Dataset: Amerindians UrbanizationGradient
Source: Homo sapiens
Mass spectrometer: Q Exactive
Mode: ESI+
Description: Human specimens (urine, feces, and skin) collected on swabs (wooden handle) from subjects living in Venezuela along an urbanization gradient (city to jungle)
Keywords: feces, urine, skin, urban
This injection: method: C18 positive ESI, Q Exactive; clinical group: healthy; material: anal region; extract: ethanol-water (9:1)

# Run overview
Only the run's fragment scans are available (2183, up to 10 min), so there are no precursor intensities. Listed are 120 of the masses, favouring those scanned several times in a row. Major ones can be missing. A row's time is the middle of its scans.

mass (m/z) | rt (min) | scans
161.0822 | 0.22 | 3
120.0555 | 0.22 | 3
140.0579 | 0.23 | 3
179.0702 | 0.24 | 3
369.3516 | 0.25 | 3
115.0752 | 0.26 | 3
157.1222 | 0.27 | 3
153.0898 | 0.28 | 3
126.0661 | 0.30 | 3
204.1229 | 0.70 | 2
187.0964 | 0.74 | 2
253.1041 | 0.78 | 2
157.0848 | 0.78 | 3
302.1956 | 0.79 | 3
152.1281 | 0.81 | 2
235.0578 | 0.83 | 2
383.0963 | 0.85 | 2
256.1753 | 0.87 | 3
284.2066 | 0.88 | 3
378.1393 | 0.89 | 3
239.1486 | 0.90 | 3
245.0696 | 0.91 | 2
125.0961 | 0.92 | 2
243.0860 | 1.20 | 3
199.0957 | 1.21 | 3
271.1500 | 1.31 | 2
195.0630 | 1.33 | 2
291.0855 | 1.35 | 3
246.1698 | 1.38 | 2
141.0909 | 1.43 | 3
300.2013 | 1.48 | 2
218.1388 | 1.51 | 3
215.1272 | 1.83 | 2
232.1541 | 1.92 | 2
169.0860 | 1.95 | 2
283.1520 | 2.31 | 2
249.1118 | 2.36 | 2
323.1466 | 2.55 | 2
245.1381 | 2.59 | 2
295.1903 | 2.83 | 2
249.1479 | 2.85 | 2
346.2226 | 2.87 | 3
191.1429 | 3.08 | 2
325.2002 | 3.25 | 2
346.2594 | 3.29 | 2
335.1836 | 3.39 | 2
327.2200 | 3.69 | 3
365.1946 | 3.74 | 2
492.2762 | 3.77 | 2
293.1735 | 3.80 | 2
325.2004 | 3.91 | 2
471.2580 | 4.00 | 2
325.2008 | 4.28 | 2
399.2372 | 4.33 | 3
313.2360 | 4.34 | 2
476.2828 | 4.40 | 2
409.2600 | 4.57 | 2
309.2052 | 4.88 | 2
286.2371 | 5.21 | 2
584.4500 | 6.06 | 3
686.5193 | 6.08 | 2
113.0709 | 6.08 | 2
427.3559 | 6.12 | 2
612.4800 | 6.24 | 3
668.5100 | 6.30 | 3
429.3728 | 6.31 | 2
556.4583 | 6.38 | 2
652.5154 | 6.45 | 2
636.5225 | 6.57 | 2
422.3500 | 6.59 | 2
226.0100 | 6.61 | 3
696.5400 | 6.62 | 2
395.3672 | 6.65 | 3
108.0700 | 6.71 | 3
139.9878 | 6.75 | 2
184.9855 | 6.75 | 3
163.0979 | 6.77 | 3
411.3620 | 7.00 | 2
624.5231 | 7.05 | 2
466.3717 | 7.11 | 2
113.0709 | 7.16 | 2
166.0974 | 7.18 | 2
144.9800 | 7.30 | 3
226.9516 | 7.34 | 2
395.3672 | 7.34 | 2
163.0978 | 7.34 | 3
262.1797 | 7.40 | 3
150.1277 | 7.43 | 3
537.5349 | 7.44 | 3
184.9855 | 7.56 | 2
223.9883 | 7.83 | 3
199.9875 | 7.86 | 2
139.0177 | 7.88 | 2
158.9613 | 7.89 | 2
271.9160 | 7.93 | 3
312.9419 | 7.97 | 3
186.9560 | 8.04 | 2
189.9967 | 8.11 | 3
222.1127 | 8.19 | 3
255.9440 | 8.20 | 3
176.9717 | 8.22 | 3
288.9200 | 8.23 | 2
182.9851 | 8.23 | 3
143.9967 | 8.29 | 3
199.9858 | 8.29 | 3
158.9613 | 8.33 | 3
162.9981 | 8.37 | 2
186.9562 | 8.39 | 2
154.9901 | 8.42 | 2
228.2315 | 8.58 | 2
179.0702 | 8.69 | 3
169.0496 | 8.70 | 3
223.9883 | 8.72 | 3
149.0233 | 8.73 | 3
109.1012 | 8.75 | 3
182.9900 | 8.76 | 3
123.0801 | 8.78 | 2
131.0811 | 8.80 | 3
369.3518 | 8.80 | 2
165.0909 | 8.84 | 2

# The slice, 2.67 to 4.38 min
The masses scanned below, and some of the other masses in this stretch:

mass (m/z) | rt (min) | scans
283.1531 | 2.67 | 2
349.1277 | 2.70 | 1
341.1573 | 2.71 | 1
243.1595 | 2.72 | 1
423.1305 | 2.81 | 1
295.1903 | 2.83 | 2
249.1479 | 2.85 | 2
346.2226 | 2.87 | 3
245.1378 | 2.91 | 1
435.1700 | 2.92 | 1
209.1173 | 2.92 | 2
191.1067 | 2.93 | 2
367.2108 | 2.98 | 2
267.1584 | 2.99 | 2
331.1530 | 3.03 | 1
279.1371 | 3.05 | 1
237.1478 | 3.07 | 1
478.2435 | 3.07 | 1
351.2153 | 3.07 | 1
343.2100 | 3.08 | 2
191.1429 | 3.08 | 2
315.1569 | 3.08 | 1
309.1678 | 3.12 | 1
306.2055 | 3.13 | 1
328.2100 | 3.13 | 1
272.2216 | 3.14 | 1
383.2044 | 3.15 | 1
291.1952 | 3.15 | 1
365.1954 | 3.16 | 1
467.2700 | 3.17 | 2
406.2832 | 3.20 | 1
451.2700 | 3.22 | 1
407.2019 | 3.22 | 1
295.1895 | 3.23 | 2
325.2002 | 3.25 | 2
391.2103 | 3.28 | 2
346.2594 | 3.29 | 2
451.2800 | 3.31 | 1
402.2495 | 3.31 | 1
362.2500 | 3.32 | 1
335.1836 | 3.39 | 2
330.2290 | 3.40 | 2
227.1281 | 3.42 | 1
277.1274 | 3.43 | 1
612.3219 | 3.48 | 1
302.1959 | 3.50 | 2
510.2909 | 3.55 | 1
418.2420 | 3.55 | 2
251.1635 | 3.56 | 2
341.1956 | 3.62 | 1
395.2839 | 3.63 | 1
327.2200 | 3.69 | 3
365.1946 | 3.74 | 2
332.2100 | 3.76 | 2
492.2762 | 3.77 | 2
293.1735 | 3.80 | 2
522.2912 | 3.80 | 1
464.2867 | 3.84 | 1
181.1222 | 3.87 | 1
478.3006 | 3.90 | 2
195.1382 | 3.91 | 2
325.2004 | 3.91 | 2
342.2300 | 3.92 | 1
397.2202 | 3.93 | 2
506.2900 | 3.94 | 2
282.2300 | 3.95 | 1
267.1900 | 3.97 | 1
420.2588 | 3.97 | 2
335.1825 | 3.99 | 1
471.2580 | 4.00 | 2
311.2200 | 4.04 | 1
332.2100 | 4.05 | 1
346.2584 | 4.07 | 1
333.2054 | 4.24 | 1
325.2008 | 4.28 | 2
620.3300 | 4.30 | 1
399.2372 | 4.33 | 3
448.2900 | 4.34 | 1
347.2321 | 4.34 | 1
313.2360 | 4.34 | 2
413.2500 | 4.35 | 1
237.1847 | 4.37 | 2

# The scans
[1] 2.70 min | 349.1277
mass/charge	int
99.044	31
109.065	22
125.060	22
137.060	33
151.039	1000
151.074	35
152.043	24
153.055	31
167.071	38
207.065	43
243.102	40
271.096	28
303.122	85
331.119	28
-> Ion formula C18H21O7+; adduct and structure open.
Assigned peaks: 151.039 C8H7O3+ (loss of C10H14O4); 207.065 C11H11O4+ (loss of C7H10O3); 303.122 C17H19O5+ (loss of CH2O2)

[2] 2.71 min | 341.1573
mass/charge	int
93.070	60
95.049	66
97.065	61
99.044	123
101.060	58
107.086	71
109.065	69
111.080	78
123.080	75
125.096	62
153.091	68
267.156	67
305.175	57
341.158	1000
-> Likely formula C15H26O7 ([M+Na]+, ion C15H26NaO7+). This ion alone may not settle the call.
Assigned peaks: 93.070 C7H9+; 95.049 C6H7O+; 97.065 C6H9O+; 99.044 C5H7O2+; 101.060 C5H9O2+; 107.086 C8H11+; 109.065 C7H9O+; 111.080 C7H11O+; 153.091 C9H13O2+ (loss of C6H13NaO5); 267.156 C13H24NaO4+ (loss of C2H2O3); 341.158 C15H26NaO7+ precursor

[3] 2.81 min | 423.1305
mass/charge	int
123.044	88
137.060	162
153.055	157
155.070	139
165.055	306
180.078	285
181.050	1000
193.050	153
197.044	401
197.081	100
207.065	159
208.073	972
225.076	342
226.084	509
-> Likely formula C20H22O10 ([M+H]+, ion C20H23O10+).
Assigned peaks: 123.044 C7H7O2+; 137.060 C8H9O2+; 153.055 C8H9O3+; 155.070 C8H11O3+; 165.055 C9H9O3+; 180.078 C10H12O3+•; 181.050 C9H9O4+; 193.050 C10H9O4+; 197.044 C9H9O5+; 197.081 C10H13O4+; 207.065 C11H11O4+; 208.073 C11H12O4+•; 225.076 C11H13O5+ (loss of C9H10O5); 226.084 C11H14O5+•
Possible structures for C20H22O10 [M+H]+ (probability): COc1cc(C(=O)C(CO)Oc2c(OC)cc(C(=O)O)cc2OC)cc(OC)c1O, p=47%; not listed, p=53%

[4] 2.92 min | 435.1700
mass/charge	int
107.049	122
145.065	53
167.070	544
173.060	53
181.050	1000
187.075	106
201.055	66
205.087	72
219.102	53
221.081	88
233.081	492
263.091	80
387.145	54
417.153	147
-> Candidate ion formulas, none certain: C20H27N4O5S+, score 0.21.

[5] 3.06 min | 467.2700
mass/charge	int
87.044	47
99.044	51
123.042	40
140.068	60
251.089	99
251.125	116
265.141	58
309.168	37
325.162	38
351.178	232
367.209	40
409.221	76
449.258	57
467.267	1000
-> Low-mass fragments fit 87.044 C4H7O2+.

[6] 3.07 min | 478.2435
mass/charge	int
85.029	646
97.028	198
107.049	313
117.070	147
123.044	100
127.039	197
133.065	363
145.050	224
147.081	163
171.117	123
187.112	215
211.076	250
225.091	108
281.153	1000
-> [M+NH4]+ of C25H32O8; a weak lead is Aceroside I, OCC1OC(Oc2ccc3cc2Oc2ccc(cc2)CCC(O)CCCC3)C(O)C(O)C1O or something close to it.
Assigned peaks: 85.029 C4H5O2+; 97.028 C5H5O2+; 107.049 C7H7O+; 117.070 C9H9+; 123.044 C7H7O2+; 127.039 C6H7O3+; 133.065 C9H9O+; 145.050 C6H9O4+; 147.081 C10H11O+; 171.117 C13H15+; 187.112 C13H15O+; 211.076 C14H11O2+; 225.091 C15H13O2+; 281.153 C19H21O2+ (loss of C6H15NO6)
Possible structures for C25H32O8 [M+NH4]+ (probability): Aceroside I, OCC1OC(Oc2ccc3cc2Oc2ccc(cc2)CCC(O)CCCC3)C(O)C(O)C1O, p=20%; Aceroside B1, OCC1OC(Oc2ccc3cc2Oc2ccc(cc2)CCCCC(O)CC3)C(O)C(O)C1O, p=10%; OCC1OC(Oc2cc3ccc2Oc2ccc(cc2)CCC(O)CCCC3)C(O)C(O)C1O, p=3%; not listed, p=67%

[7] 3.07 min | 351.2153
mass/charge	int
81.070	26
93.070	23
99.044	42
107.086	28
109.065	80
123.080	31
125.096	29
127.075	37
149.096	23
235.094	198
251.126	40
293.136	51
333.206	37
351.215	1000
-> Best ion formula, uncertain: C18H32NaO5+.
Assigned peaks: 81.070 C6H9+; 93.070 C7H9+; 99.044 C5H7O2+; 107.086 C8H11+; 109.065 C7H9O+; 127.075 C7H11O2+; 149.096 C10H13O+; 235.094 C11H16NaO4+ (loss of C7H16O); 251.126 C12H20NaO4+ (loss of C6H12O); 293.136 C14H22NaO5+ (loss of C4H10); 333.206 C18H30NaO4+ (loss of H2O); 351.215 C18H32NaO5+ precursor

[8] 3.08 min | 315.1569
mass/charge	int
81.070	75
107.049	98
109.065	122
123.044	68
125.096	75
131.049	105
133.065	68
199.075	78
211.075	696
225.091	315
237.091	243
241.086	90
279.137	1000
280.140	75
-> Best ion formula, uncertain: C19H23O4+. A better scan would help confirm this.
Assigned peaks: 81.070 C6H9+; 107.049 C7H7O+; 109.065 C7H9O+; 123.044 C7H7O2+ (loss of C12H16O2); 131.049 C9H7O+ (loss of C10H16O3); 133.065 C9H9O+ (loss of C10H14O3); 199.075 C13H11O2+ (loss of C6H12O2); 211.075 C14H11O2+ (loss of C5H12O2); 225.091 C15H13O2+ (loss of C4H10O2); 237.091 C16H13O2+; 241.086 C15H13O3+ (loss of C4H10O); 279.137 C19H19O2+ (loss of 2 H2O)
Possible structures for C19H22O4 [M+H]+ (probability): Oc1ccc2cc1Oc1ccc(cc1)CCC(O)CC(O)CC2, p=14%; not listed, p=86%

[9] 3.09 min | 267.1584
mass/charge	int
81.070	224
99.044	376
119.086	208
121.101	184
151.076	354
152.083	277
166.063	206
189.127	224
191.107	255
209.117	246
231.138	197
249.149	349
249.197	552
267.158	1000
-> Ion formula C15H23O4+; adduct and structure open.
Assigned peaks: 81.070 C6H9+ (loss of C9H14O4); 99.044 C5H7O2+ (loss of C10H16O2); 119.086 C9H11+ (loss of C6H12O4); 151.076 C9H11O2+ (loss of C6H12O2); 152.083 C9H12O2+•; 166.063 C9H10O3+•; 189.127 C13H17O+ (loss of C2H6O3); 191.107 C12H15O2+ (loss of C3H8O2); 209.117 C12H17O3+ (loss of C3H6O); 231.138 C15H19O2+ (loss of 2 H2O); 249.149 C15H21O3+ (loss of H2O); 267.158 C15H23O4+ precursor

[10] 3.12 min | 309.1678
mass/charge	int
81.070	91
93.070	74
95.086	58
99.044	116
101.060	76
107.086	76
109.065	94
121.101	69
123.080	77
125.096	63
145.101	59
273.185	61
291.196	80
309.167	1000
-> Best ion formula, uncertain: C15H26NaO5+. This ion alone may not settle the call.
Assigned peaks: 81.070 C6H9+; 93.070 C7H9+; 95.086 C7H11+; 99.044 C5H7O2+; 101.060 C5H9O2+; 107.086 C8H11+; 109.065 C7H9O+; 145.101 C11H13+; 309.167 C15H26NaO5+ precursor

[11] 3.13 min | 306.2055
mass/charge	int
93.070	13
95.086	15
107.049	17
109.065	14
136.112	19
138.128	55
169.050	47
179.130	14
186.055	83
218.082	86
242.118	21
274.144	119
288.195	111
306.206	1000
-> Best ion formula, uncertain: C18H28NO3+.

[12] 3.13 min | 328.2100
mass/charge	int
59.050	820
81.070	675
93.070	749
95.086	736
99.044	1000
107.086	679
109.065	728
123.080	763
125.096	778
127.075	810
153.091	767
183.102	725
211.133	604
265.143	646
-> Best ion formula, uncertain: C17H30NO5+. A better scan would help confirm this.
Assigned peaks: 59.050 C3H7O+; 81.070 C6H9+; 93.070 C7H9+; 95.086 C7H11+; 99.044 C5H7O2+; 107.086 C8H11+; 109.065 C7H9O+; 127.075 C7H11O2+; 153.091 C9H13O2+ (loss of C8H17NO3); 183.102 C10H15O3+ (loss of C7H15NO2); 211.133 C12H19O3+ (loss of C5H11NO2); 265.143 C15H21O4+

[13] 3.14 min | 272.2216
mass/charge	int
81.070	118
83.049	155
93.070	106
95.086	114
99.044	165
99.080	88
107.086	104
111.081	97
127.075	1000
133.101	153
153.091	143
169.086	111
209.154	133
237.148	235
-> Likely formula C15H26O3 ([M+NH4]+, ion C15H30NO3+).
Assigned peaks: 81.070 C6H9+ (loss of C9H21NO3); 83.049 C5H7O+ (loss of C10H23NO2); 93.070 C7H9+; 95.086 C7H11+ (loss of C8H19NO3); 99.044 C5H7O2+ (loss of C10H23NO); 99.080 C6H11O+ (loss of C9H19NO2); 107.086 C8H11+; 111.081 C7H11O+ (loss of C8H19NO2); 127.075 C7H11O2+ (loss of C8H19NO); 209.154 C13H21O2+

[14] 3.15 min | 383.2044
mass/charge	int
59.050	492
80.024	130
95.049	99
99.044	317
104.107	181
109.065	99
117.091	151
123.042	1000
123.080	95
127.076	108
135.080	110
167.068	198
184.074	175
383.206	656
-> Likely formula C18H32O7 ([M+Na]+, ion C18H32NaO7+). This ion alone may not settle the call.
Assigned peaks: 59.050 C3H7O+; 95.049 C6H7O+; 99.044 C5H7O2+; 109.065 C7H9O+; 117.091 C6H13O2+; 123.042 C5H8NaO2+; 127.076 C7H11O2+; 135.080 C9H11O+; 167.068 C7H12NaO3+; 383.206 C18H32NaO7+ precursor

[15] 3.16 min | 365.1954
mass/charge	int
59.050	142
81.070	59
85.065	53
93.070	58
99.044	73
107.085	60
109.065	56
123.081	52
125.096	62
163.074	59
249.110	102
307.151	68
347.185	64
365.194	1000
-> Best ion formula, uncertain: C18H30NaO6+.
Assigned peaks: 59.050 C3H7O+; 81.070 C6H9+; 85.065 C5H9O+; 93.070 C7H9+; 99.044 C5H7O2+; 107.085 C8H11+; 109.065 C7H9O+; 163.074 C8H12NaO2+; 249.110 C12H18NaO4+ (loss of C6H12O2); 307.151 C15H24NaO5+ (loss of C3H6O); 347.185 C18H28NaO5+ (loss of H2O); 365.194 C18H30NaO6+ precursor

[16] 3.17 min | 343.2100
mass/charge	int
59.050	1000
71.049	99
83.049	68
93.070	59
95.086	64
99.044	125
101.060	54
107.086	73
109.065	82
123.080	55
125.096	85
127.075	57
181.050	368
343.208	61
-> Likely formula C18H30O6 ([M+H]+, ion C18H31O6+).
Assigned peaks: 59.050 C3H7O+; 71.049 C4H7O+; 83.049 C5H7O+; 93.070 C7H9+; 95.086 C7H11+; 99.044 C5H7O2+; 101.060 C5H9O2+; 107.086 C8H11+; 109.065 C7H9O+; 127.075 C7H11O2+; 181.050 C9H9O4+; 343.208 C18H31O6+ precursor

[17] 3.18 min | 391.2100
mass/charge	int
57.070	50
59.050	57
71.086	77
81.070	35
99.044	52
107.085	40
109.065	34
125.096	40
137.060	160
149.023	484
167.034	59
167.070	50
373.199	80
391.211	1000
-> Best ion formula, uncertain: C20H32NaO6+.
Assigned peaks: 57.070 C4H9+; 59.050 C3H7O+; 71.086 C5H11+; 81.070 C6H9+; 99.044 C5H7O2+; 107.085 C8H11+; 109.065 C7H9O+; 137.060 C8H9O2+; 149.023 C8H5O3+; 167.034 C8H7O4+; 167.070 C9H11O3+; 373.199 C20H30NaO5+ (loss of H2O); 391.211 C20H32NaO6+ precursor

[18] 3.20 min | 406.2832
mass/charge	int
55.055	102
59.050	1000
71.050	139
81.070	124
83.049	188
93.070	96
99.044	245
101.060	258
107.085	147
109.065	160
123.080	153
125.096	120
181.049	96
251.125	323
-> Likely formula C20H36O7 ([M+NH4]+, ion C20H40NO7+).
Assigned peaks: 55.055 C4H7+; 59.050 C3H7O+; 71.050 C4H7O+; 81.070 C6H9+; 83.049 C5H7O+; 93.070 C7H9+; 99.044 C5H7O2+; 101.060 C5H9O2+; 107.085 C8H11+; 109.065 C7H9O+; 181.049 C9H9O4+

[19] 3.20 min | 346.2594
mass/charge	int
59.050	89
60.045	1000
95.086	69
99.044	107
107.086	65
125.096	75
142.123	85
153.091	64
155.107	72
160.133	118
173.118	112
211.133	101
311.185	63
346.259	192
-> Best ion formula, uncertain: C18H36NO5+.
Assigned peaks: 59.050 C3H7O+; 60.045 C2H6NO+; 95.086 C7H11+; 99.044 C5H7O2+; 107.086 C8H11+; 142.123 C8H16NO+; 153.091 C9H13O2+; 155.107 C9H15O2+ (loss of C9H21NO3); 160.133 C8H18NO2+ (loss of C10H18O3); 173.118 C9H17O3+ (loss of C9H19NO2); 346.259 C18H36NO5+ precursor

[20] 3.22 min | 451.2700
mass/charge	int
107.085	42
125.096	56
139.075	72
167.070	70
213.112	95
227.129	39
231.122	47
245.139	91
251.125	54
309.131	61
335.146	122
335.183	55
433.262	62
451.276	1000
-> Mass differences fit H2O to 433.262. Low-mass fragments fit 107.085 C8H11+.

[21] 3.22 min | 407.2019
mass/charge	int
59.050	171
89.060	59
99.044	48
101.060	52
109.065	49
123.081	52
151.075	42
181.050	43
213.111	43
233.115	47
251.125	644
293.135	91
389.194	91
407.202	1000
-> Best ion formula, uncertain: C20H32NaO7+. A better scan would help confirm this.
Assigned peaks: 59.050 C3H7O+; 89.060 C4H9O2+; 99.044 C5H7O2+; 101.060 C5H9O2+; 109.065 C7H9O+; 151.075 C9H11O2+; 181.050 C9H9O4+; 213.111 C11H17O4+ (loss of C9H15NaO3); 233.115 C12H18NaO3+ (loss of C8H14O4); 251.125 C12H20NaO4+ (loss of C8H12O3); 293.135 C14H22NaO5+ (loss of C6H10O2); 389.194 C20H30NaO6+ (loss of H2O); 407.202 C20H32NaO7+ precursor

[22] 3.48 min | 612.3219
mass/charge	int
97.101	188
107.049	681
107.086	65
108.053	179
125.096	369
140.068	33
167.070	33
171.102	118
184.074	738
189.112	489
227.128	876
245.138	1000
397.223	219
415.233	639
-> Low-mass fragments fit 171.102 C9H15O3+, 107.086 C8H11+, 97.101 C7H13+.

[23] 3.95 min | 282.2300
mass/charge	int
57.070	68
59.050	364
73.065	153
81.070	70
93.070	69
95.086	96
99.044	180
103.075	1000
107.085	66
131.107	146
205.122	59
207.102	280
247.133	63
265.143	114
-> Low-mass fragments fit 81.070 C6H9+, 73.065 C4H9O+, 59.050 C3H7O+, 57.070 C4H9+.

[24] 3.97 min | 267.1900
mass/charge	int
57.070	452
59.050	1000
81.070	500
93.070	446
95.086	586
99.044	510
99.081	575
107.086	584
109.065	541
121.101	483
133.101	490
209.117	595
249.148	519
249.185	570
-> Low-mass fragments fit 107.086 C8H11+, 95.086 C7H11+, 93.070 C7H9+, 81.070 C6H9+, 59.050 C3H7O+, 57.070 C4H9+.

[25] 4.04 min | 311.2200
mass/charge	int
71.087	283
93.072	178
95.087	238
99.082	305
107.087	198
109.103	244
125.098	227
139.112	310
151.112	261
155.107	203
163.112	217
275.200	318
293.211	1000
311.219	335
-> Ion formula C18H31O4+; adduct and structure open. A better scan would help confirm this. Some main peaks are unassigned, so the spectrum may be mixed.

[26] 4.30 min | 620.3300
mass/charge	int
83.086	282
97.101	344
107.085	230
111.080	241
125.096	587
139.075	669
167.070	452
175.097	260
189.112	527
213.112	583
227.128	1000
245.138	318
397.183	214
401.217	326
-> Best ion formula, uncertain: C29H50NO13+.
Assigned peaks: 83.086 C6H11+; 97.101 C7H13+; 107.085 C8H11+; 111.080 C7H11O+; 139.075 C8H11O2+; 167.070 C9H11O3+; 175.097 C8H15O4+; 189.112 C9H17O4+; 213.112 C11H17O4+; 227.128 C12H19O4+; 245.138 C12H21O5+; 401.217 C20H33O8+

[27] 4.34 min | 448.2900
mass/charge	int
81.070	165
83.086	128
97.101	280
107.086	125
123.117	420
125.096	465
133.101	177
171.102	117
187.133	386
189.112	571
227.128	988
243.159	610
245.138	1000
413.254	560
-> Best ion formula, uncertain: C22H42NO8+.
Assigned peaks: 81.070 C6H9+; 83.086 C6H11+; 97.101 C7H13+; 107.086 C8H11+; 123.117 C9H15+; 171.102 C9H15O3+; 187.133 C10H19O3+; 189.112 C9H17O4+; 227.128 C12H19O4+; 243.159 C13H23O4+; 245.138 C12H21O5+; 413.254 C22H37O7+ (loss of H2O + NH3)

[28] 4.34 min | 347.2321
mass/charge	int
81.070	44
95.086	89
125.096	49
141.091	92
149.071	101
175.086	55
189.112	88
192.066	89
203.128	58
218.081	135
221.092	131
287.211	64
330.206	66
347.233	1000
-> Likely formula C20H30N2O3 ([M+H]+, ion C20H31N2O3+). A better scan would help confirm this.
Assigned peaks: 81.070 C6H9+; 95.086 C7H11+; 141.091 C8H13O2+; 149.071 C8H9N2O+ (loss of C12H22O2); 175.086 C10H11N2O+ (loss of C10H20O2); 192.066 C10H10NO3+ (loss of C10H21N); 218.081 C12H12NO3+ (loss of C8H19N); 221.092 C11H13N2O3+ (loss of C9H18); 287.211 C18H27N2O+ (loss of C2H4O2); 330.206 C20H28NO3+ (loss of NH3); 347.233 C20H31N2O3+ precursor

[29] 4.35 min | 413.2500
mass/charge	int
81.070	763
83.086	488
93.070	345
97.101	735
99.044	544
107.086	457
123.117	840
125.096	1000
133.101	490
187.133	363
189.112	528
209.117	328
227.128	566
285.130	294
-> Candidate ion formulas, none certain: C20H38NaO7+, score 0.12. Low-mass fragments fit 123.117 C9H15+, 107.086 C8H11+, 97.101 C7H13+, 93.070 C7H9+, 83.086 C6H11+, 81.070 C6H9+.

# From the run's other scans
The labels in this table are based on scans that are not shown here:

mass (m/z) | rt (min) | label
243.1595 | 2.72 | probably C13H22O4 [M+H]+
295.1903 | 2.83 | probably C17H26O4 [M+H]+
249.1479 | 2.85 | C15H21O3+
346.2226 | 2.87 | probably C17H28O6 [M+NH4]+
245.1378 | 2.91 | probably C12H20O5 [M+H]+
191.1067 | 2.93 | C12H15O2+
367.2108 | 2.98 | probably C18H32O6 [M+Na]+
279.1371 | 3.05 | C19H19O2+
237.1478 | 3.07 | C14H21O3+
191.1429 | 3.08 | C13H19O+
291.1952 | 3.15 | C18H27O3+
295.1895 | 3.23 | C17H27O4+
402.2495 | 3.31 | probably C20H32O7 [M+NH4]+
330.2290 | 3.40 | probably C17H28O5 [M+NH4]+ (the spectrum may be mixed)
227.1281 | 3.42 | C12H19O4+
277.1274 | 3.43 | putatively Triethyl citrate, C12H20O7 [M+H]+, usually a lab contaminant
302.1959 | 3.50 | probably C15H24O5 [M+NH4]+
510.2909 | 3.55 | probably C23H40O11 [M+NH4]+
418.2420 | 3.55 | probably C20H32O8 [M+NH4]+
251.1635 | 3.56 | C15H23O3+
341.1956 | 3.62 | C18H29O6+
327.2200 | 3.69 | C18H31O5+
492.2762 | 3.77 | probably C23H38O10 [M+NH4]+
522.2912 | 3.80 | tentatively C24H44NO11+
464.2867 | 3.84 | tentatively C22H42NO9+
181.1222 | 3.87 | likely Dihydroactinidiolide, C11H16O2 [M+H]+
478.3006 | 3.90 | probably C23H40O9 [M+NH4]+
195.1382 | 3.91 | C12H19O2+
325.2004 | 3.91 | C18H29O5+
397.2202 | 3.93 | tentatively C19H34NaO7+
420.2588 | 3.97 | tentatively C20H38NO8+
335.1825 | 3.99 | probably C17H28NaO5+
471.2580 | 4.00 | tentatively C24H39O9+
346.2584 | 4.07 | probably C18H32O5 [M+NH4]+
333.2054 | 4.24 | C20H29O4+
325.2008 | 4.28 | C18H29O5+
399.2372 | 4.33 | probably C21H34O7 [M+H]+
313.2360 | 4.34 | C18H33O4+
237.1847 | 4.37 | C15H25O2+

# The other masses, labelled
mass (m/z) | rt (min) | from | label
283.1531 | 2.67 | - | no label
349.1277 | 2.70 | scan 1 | C18H21O7+
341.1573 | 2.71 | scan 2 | probably C15H26O7 [M+Na]+
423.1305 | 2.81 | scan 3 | probably C20H22O10 [M+H]+
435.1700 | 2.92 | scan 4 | no label
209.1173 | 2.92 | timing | probably [M+H-2H2O]+ of the molecule that gives 245.1378 (C12H20O5)
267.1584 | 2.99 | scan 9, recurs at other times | C15H23O4+ (perhaps background, or a peak's tail)
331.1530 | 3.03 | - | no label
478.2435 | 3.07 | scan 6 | tentatively Aceroside I or an isomer, C25H32O8 [M+NH4]+
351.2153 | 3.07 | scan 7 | tentatively C18H32NaO5+
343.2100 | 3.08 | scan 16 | probably C18H30O6 [M+H]+
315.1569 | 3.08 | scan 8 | tentatively C19H23O4+
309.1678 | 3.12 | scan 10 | tentatively C15H26NaO5+
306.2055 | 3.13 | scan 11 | tentatively C18H28NO3+
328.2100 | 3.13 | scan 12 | tentatively C17H30NO5+
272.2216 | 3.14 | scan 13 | probably C15H26O3 [M+NH4]+
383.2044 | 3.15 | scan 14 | probably C18H32O7 [M+Na]+
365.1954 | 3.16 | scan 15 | tentatively C18H30NaO6+
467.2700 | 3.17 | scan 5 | no label
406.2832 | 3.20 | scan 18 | probably C20H36O7 [M+NH4]+
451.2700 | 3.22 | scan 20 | no label
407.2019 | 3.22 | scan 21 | tentatively C20H32NaO7+
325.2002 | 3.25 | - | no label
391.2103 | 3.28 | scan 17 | tentatively C20H32NaO6+
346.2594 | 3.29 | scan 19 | tentatively C18H36NO5+
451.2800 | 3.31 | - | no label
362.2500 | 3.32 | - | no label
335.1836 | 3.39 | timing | probably [M+Na]+ of the molecule that gives 330.2290 (C17H28O5)
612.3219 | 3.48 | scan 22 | no label
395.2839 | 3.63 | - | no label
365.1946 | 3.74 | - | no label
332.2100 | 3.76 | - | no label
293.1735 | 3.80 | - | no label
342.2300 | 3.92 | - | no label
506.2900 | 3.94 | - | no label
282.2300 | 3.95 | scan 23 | no label
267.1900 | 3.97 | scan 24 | no label
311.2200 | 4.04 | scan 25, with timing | probably [M+H-H2O]+ of the molecule that gives 346.2584 (C18H32O5)
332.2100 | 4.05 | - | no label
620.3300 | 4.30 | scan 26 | tentatively C29H50NO13+
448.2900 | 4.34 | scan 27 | tentatively C22H42NO8+
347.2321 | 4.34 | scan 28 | probably C20H30N2O3 [M+H]+
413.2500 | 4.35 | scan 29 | no label

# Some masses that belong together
- At 2.91 min, 2 masses probably come from one molecule, C12H20O5: 245.1378 [M+H]+ and 209.1173 [M+H-2H2O]+.
- At 3.40 min, 2 masses probably come from one molecule, C17H28O5: 330.2290 [M+NH4]+ and 335.1836 [M+Na]+.
- At 4.07 min, 2 masses probably come from one molecule, C18H32O5: 346.2584 [M+NH4]+ and 311.2200 [M+H-H2O]+.